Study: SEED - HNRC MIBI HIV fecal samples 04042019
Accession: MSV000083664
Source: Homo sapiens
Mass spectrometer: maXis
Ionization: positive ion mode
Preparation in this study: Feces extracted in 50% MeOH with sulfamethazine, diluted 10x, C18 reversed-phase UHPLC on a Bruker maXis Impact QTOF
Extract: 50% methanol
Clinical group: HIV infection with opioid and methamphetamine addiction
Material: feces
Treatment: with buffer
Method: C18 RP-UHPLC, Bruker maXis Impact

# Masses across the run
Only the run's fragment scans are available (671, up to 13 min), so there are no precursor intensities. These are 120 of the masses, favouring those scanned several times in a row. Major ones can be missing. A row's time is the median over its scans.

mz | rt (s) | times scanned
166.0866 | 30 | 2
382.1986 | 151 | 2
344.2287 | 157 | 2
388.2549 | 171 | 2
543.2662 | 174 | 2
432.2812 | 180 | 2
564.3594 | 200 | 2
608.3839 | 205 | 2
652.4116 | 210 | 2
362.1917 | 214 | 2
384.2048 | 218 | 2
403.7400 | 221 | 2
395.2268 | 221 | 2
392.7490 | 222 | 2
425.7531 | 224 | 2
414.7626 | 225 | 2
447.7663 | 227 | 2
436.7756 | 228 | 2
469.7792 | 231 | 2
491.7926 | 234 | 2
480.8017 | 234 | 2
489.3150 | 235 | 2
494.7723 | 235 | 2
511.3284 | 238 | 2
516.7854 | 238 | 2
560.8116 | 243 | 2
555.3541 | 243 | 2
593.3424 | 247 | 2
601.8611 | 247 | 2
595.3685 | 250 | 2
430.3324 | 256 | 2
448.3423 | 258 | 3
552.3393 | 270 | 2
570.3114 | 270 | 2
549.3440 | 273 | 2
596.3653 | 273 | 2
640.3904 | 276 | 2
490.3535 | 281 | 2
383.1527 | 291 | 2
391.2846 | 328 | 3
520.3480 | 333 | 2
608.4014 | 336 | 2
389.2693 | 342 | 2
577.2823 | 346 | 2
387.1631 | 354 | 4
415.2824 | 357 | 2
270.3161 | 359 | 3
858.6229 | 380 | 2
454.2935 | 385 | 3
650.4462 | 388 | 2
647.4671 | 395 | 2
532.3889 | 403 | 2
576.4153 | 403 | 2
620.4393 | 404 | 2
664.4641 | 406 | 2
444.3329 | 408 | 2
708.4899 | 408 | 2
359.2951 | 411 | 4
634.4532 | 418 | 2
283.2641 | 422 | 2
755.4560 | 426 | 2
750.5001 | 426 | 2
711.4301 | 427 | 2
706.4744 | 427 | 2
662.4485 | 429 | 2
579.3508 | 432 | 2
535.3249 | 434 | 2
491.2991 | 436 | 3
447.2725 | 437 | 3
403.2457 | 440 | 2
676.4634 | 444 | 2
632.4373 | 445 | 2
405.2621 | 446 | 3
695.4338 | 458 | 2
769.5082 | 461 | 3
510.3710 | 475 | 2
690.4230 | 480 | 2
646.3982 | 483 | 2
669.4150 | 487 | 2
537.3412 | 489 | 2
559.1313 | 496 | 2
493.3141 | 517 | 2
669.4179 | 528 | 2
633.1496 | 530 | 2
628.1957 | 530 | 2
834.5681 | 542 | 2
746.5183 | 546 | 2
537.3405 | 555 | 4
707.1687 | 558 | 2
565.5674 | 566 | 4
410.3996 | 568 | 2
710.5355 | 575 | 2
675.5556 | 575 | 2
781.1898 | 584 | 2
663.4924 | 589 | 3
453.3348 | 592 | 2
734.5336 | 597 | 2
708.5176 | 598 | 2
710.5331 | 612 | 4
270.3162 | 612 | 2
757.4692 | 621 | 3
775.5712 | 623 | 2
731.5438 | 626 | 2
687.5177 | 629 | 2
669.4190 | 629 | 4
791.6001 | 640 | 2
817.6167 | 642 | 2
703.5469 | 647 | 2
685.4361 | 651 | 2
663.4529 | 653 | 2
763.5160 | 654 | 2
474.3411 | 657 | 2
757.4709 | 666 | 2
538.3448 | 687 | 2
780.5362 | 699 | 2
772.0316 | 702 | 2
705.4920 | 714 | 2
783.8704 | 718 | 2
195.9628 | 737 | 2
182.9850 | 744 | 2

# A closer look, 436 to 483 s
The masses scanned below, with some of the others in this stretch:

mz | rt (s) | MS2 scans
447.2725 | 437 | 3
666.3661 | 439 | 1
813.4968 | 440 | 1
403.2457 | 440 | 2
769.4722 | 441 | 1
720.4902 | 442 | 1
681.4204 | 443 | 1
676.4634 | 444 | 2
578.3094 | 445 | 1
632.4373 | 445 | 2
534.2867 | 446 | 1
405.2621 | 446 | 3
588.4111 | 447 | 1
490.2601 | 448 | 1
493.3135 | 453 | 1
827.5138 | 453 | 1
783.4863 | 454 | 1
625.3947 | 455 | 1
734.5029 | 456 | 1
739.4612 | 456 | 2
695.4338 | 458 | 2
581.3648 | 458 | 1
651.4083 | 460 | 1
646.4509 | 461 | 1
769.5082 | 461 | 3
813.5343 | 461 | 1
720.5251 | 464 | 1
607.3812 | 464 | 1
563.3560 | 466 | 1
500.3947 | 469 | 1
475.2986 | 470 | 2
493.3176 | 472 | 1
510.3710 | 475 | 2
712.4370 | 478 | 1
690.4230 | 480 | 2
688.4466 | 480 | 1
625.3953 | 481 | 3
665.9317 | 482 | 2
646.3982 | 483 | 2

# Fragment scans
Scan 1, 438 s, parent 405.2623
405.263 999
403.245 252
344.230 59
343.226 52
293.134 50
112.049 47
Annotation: Best ion formula, uncertain: C22H38NaO5+. A better scan would help confirm this.

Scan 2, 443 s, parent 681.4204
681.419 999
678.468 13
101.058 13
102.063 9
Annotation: Composition C35H62NaO11+; not identified further. Another ion of the same compound would help confirm this.

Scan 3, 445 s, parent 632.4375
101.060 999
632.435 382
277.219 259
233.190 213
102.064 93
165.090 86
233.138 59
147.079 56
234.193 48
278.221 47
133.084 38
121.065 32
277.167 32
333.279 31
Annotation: Ion C33H62NO10+, likely [M+NH4]+ of C33H58O10; structure open.
Peak formulas, by exact mass:
632.435 = C33H62NO10+ (precursor)
233.190 = C16H25O+
233.138 = C11H21O5+
165.090 = C10H13O2+
101.060 = C5H9O2+
Chance of each structure for C33H58O10 [M+NH4]+:
CCC(=O)OCCOCCOCCOCCOCCOCCOCCOCCOc1ccc(C(C)(C)CC(C)(C)C)cc1 (in silico) 8%
CCCCCCCCc1ccc(OCCOCCOCCOCCOCCOCCOCCOCCC(=O)OCC)cc1 3%
something else 89%

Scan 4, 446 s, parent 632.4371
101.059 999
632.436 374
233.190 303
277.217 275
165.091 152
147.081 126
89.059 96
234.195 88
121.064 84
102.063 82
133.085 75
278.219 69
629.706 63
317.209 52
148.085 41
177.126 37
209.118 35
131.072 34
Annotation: Ion C33H62NO10+, likely [M+NH4]+ of C33H58O10; structure open.
Peak formulas, by exact mass:
632.436 = C33H62NO10+ (precursor)
277.217 = C18H29O2+
233.190 = C16H25O+
165.091 = C10H13O2+
147.081 = C10H11O+
133.085 = C6H13O3+
121.064 = C8H9O+
101.059 = C5H9O2+
Chance of each structure for C33H58O10 [M+NH4]+:
CCC(=O)OCCOCCOCCOCCOCCOCCOCCOCCOc1ccc(C(C)(C)CC(C)(C)C)cc1 (in silico) 8%
CCCCCCCCc1ccc(OCCOCCOCCOCCOCCOCCOCCOCCC(=O)OCC)cc1 3%
something else 89%

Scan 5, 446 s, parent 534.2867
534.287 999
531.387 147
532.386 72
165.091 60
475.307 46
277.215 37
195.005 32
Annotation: Best ion formula, uncertain: C27H45NNaO6S+. A better scan would help confirm this.

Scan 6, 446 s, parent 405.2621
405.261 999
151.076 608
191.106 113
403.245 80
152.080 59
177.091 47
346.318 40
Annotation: Best ion formula, uncertain: C22H38NaO5+. A better scan would help confirm this.
Peak formulas, by exact mass:
405.261 = C22H38NaO5+ (precursor)
191.106 = C12H15O2+
177.091 = C11H13O2+
151.076 = C9H11O2+
Chance of each structure for C22H38O5 [M+Na]+:
misoprostol, CCCCC(C)(O)CC=CC1C(O)CC(=O)C1CCCCCCC(=O)OC 17%
4-(12-hydroxyoctadec-9-enoxy)-4-oxobut-2-enoic acid, CCCCCCC(O)CC=CCCCCCCCCOC(=O)C=CC(=O)O 3%
something else 80%

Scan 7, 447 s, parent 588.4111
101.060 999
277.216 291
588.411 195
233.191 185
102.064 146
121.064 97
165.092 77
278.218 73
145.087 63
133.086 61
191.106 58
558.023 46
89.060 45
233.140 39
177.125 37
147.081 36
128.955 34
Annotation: Ion C31H58NO9+, likely [M+NH4]+ of C31H54O9; structure open.
Peak formulas, by exact mass:
588.411 = C31H58NO9+ (precursor)
277.216 = C18H29O2+
233.191 = C16H25O+
145.087 = C7H13O3+
121.064 = C8H9O+
101.060 = C5H9O2+
Chance of each structure for C31H54O9 [M+NH4]+:
CCCCCCCCc1ccc(OCCOCCOCCOCCOCCOCCOCCOC(=O)CC)cc1 (in silico) 18%
CCCCCCCCc1ccc(OCCOCCOCCOCCOCCOCCOCCC(=O)OCC)cc1 5%
CCC(=O)OCCOCCOCCOCCOCCOCCOCCOc1ccc(C(C)(C)CC(C)(C)C)cc1 (in silico) 3%
something else 74%

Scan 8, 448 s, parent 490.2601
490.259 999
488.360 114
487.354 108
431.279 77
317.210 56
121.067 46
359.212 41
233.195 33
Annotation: Best ion formula, uncertain: C25H41NNaO5S+. Another ion of the same compound would help confirm this.

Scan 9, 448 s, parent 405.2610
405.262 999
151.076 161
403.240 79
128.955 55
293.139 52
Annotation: Best ion formula, uncertain: C22H38NaO5+. A better scan would help confirm this.

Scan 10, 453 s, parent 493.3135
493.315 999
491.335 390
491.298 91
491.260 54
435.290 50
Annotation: Best ion formula, uncertain: C26H46NaO7+. Another ion of the same compound would help confirm this.

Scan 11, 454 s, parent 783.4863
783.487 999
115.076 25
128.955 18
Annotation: Ion C40H72NaO13+, likely [M+Na]+ of C40H72O13; structure open. Another ion of the same compound would help confirm this.
Peak formulas, by exact mass:
783.487 = C40H72NaO13+ (precursor)
115.076 = C6H11O2+

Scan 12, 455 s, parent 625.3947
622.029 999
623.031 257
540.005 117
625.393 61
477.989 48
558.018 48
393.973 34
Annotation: Best ion formula, uncertain: C34H57O10+. The call may need more than this one scan. Some main peaks are unassigned, so the spectrum may be mixed.

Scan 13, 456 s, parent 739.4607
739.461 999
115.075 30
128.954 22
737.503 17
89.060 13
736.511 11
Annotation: Composition C38H68NaO12+; not identified further. Another ion of the same compound would help confirm this.

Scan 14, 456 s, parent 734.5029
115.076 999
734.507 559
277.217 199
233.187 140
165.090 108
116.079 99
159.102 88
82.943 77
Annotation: [M+NH4]+ of C38H68O12; best candidate, uncertain: CCCCCCCCc1ccc(OCCOCCOCCOCCOCCOCCOCCOCCOCCOCCOC(=O)CCC)cc1. Class: Phenol ethers.
Peak formulas, by exact mass:
734.507 = C38H72NO12+ (precursor)
277.217 = C18H29O2+
159.102 = C8H15O3+
115.076 = C6H11O2+
Chance of each structure:
CCCCCCCCc1ccc(OCCOCCOCCOCCOCCOCCOCCOCCOCCOCCOC(=O)CCC)cc1 as [M+NH4]+ 60%
C=COCCOCCOCCOCCOCCOCCOCCOCCOCCOCCOCCOc1ccc(CCCCCCCC)cc1 as [M+NH4]+ 5%
CCCCCCCCc1ccc(OCCOCCOCCOCCOCCOCCOCCOCCOCCOCCOCCOCCN)cc1 as [M+H]+ 4%
CCCC(=O)OCCOCCOCCOCCOCCOCCOCCOCCOCCOCCOc1ccc(C(C)(C)CC(C)(C)C)cc1 as [M+NH4]+ (in silico) 3%
something else 28%

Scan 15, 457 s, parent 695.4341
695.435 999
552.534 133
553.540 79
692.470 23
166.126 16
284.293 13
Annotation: Composition C36H64NaO11+; not identified further. Another ion of the same compound would help confirm this.

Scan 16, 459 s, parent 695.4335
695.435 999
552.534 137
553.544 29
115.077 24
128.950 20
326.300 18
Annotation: Composition C36H64NaO11+; not identified further. Another ion of the same compound would help confirm this.

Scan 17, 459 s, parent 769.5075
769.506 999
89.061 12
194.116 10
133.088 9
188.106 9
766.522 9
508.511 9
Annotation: Best ion formula, uncertain: C40H74NaO12+. Another ion of the same compound would help confirm this.

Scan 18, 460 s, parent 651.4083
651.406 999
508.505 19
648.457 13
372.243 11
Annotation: Composition C34H60NaO10+; not identified further. Another ion of the same compound would help confirm this.

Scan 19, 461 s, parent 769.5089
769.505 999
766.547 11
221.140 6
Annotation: Best ion formula, uncertain: C40H74NaO12+. Another ion of the same compound would help confirm this.

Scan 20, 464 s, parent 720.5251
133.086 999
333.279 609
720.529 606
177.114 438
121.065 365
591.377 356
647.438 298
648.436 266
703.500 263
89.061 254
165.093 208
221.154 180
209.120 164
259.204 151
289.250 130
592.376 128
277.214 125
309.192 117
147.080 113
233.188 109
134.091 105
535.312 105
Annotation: Ion C38H74NO11+, likely [M+NH4]+ of C38H70O11; structure open.
Peak formulas, by exact mass:
720.529 = C38H74NO11+ (precursor)
703.500 = C38H71O11+ loss of NH3
647.438 = C34H63O11+ loss of C4H11N
591.377 = C30H55O11+
535.312 = C26H47O11+
333.279 = C22H37O2+
309.192 = C14H29O7+
221.154 = C14H21O2+
209.120 = C15H15N+•
147.080 = C10H11O+
121.065 = C8H9O+

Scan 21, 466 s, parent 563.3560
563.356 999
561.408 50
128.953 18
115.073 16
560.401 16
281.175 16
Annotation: Best ion formula, uncertain: C30H52NaO8+.

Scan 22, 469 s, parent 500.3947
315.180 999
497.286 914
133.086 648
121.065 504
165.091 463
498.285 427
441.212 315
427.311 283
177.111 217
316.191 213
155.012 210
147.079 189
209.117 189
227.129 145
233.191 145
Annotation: Ion C28H54NO6+, likely [M+NH4]+ of C28H50O6; structure open. Class: Benzene and substituted derivatives.
Peak formulas, by exact mass:
315.180 = C16H27O6+
233.191 = C16H25O+
227.129 = C12H19O4+
209.117 = C12H17O3+
165.091 = C10H13O2+
121.065 = C8H9O+
Chance of each structure for C28H50O6 [M+NH4]+:
CC(C)(C)CC(C)(C)c1ccc(OCCOCCOCCOCCOCCOC(C)(C)C)cc1 (in silico) 17%
something else 83%

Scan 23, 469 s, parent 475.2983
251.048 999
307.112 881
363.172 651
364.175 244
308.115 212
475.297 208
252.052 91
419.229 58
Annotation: Ion C28H44O4P+, likely [M+H]+ of C28H43O4P; structure open.

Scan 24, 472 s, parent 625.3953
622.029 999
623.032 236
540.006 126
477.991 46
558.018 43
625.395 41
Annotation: Best ion formula, uncertain: C34H57O10+. The call may need more than this one scan. Some main peaks are unassigned, so the spectrum may be mixed.

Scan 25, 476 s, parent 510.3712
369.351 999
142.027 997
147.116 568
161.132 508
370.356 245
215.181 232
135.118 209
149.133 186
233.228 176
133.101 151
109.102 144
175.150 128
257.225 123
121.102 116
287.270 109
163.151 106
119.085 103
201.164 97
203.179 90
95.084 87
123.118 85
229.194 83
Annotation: [M+H]+ of C29H52NO4P; best candidate, uncertain: CC(C)CCCC(C)C1CCC2C3CC=C4CC(OP(=O)(O)OCCN)CCC4(C)C3CCC12C. Class: Steroids and steroid derivatives.
Peak formulas, by exact mass:
203.179 = C15H23+
201.164 = C15H21+
161.132 = C12H17+
149.133 = C11H17+
147.116 = C11H15+
142.027 = C2H9NO4P+
135.118 = C10H15+
133.101 = C10H13+
121.102 = C9H13+
119.085 = C9H11+
109.102 = C8H13+
Chance of each structure for C29H52NO4P [M+H]+:
CC(C)CCCC(C)C1CCC2C3CC=C4CC(OP(=O)(O)OCCN)CCC4(C)C3CCC12C 57%
CC(C)CCCC(C)C1CCC2C3CC=C4CC(NCCOP(=O)(O)O)CCC4(C)C3CCC12C (in silico) 4%
something else 39%

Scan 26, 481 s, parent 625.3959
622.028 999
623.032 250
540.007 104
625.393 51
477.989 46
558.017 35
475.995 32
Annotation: Best ion formula, uncertain: C34H57O10+. The call may need more than this one scan. Some main peaks are unassigned, so the spectrum may be mixed.

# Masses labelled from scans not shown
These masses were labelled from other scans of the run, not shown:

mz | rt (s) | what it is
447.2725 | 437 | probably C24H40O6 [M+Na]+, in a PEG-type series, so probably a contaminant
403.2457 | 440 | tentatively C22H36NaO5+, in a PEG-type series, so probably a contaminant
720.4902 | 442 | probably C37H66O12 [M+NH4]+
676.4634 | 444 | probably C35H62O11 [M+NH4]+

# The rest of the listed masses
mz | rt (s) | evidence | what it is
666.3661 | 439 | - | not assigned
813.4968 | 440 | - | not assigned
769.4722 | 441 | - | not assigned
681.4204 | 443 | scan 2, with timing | probably [M+Na]+ of the molecule that gives 676.4634 (C35H62O11)
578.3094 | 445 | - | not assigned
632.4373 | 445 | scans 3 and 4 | probably C33H58O10 [M+NH4]+
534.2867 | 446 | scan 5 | tentatively C27H45NNaO6S+
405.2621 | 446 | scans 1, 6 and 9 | tentatively C22H38NaO5+
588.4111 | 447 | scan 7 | probably C31H54O9 [M+NH4]+
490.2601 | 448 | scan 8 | tentatively C25H41NNaO5S+
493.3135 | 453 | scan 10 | tentatively C26H46NaO7+
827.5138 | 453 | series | probably an ethoxylated polymer, in a series with steps of C2H4O
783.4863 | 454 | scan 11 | probably C40H72O13 [M+Na]+, in a PEG-type series, so probably a contaminant
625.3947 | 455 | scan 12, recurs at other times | tentatively C34H57O10+ (the spectrum may be mixed) (perhaps background, or a peak's tail)
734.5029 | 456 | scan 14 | tentatively CCCCCCCCc1ccc(OCCOCCOCCOCCOCCOCCOCCOCCOCCOCCOC(=O)CCC)cc1, C38H68O12 [M+NH4]+, usually a lab contaminant
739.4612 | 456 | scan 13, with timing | probably [M+Na]+ of the molecule that gives 734.5029 (C38H68O12), usually a lab contaminant
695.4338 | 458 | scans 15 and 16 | probably C36H64NaO11+, in a PEG-type series, so probably a contaminant
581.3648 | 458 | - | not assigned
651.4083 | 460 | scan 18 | probably C34H60NaO10+, in a PEG-type series, so probably a contaminant
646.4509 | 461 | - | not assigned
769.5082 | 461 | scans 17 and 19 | tentatively C40H74NaO12+
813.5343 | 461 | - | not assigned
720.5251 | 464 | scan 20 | probably C38H70O11 [M+NH4]+
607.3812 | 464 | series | probably an ethoxylated polymer, in a series with steps of C2H4O
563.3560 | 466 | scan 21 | tentatively C30H52NaO8+, in a PEG-type series, so probably a contaminant
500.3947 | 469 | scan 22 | probably C28H50O6 [M+NH4]+
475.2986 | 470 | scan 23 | probably C28H43O4P [M+H]+
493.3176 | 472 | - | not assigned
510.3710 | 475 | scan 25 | tentatively CC(C)CCCC(C)C1CCC2C3CC=C4CC(OP(=O)(O)OCCN)CCC4(C)C3CCC12C, C29H52NO4P [M+H]+
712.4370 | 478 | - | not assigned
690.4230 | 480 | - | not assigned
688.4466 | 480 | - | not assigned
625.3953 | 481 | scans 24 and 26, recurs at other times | tentatively C34H57O10+ (the spectrum may be mixed) (perhaps background, or a peak's tail)
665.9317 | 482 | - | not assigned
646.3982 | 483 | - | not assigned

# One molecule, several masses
- At 444 s, 2 masses probably come from one molecule, C35H62O11: 676.4634 [M+NH4]+ and 681.4204 [M+Na]+.
- At 456 s, 2 masses probably come from one molecule, tentatively CCCCCCCCc1ccc(OCCOCCOCCOCCOCCOCCOCCOCCOCCOCCOC(=O)CCC)cc1 (C38H68O12), usually a lab contaminant: 734.5029 [M+NH4]+ and 739.4612 [M+Na]+.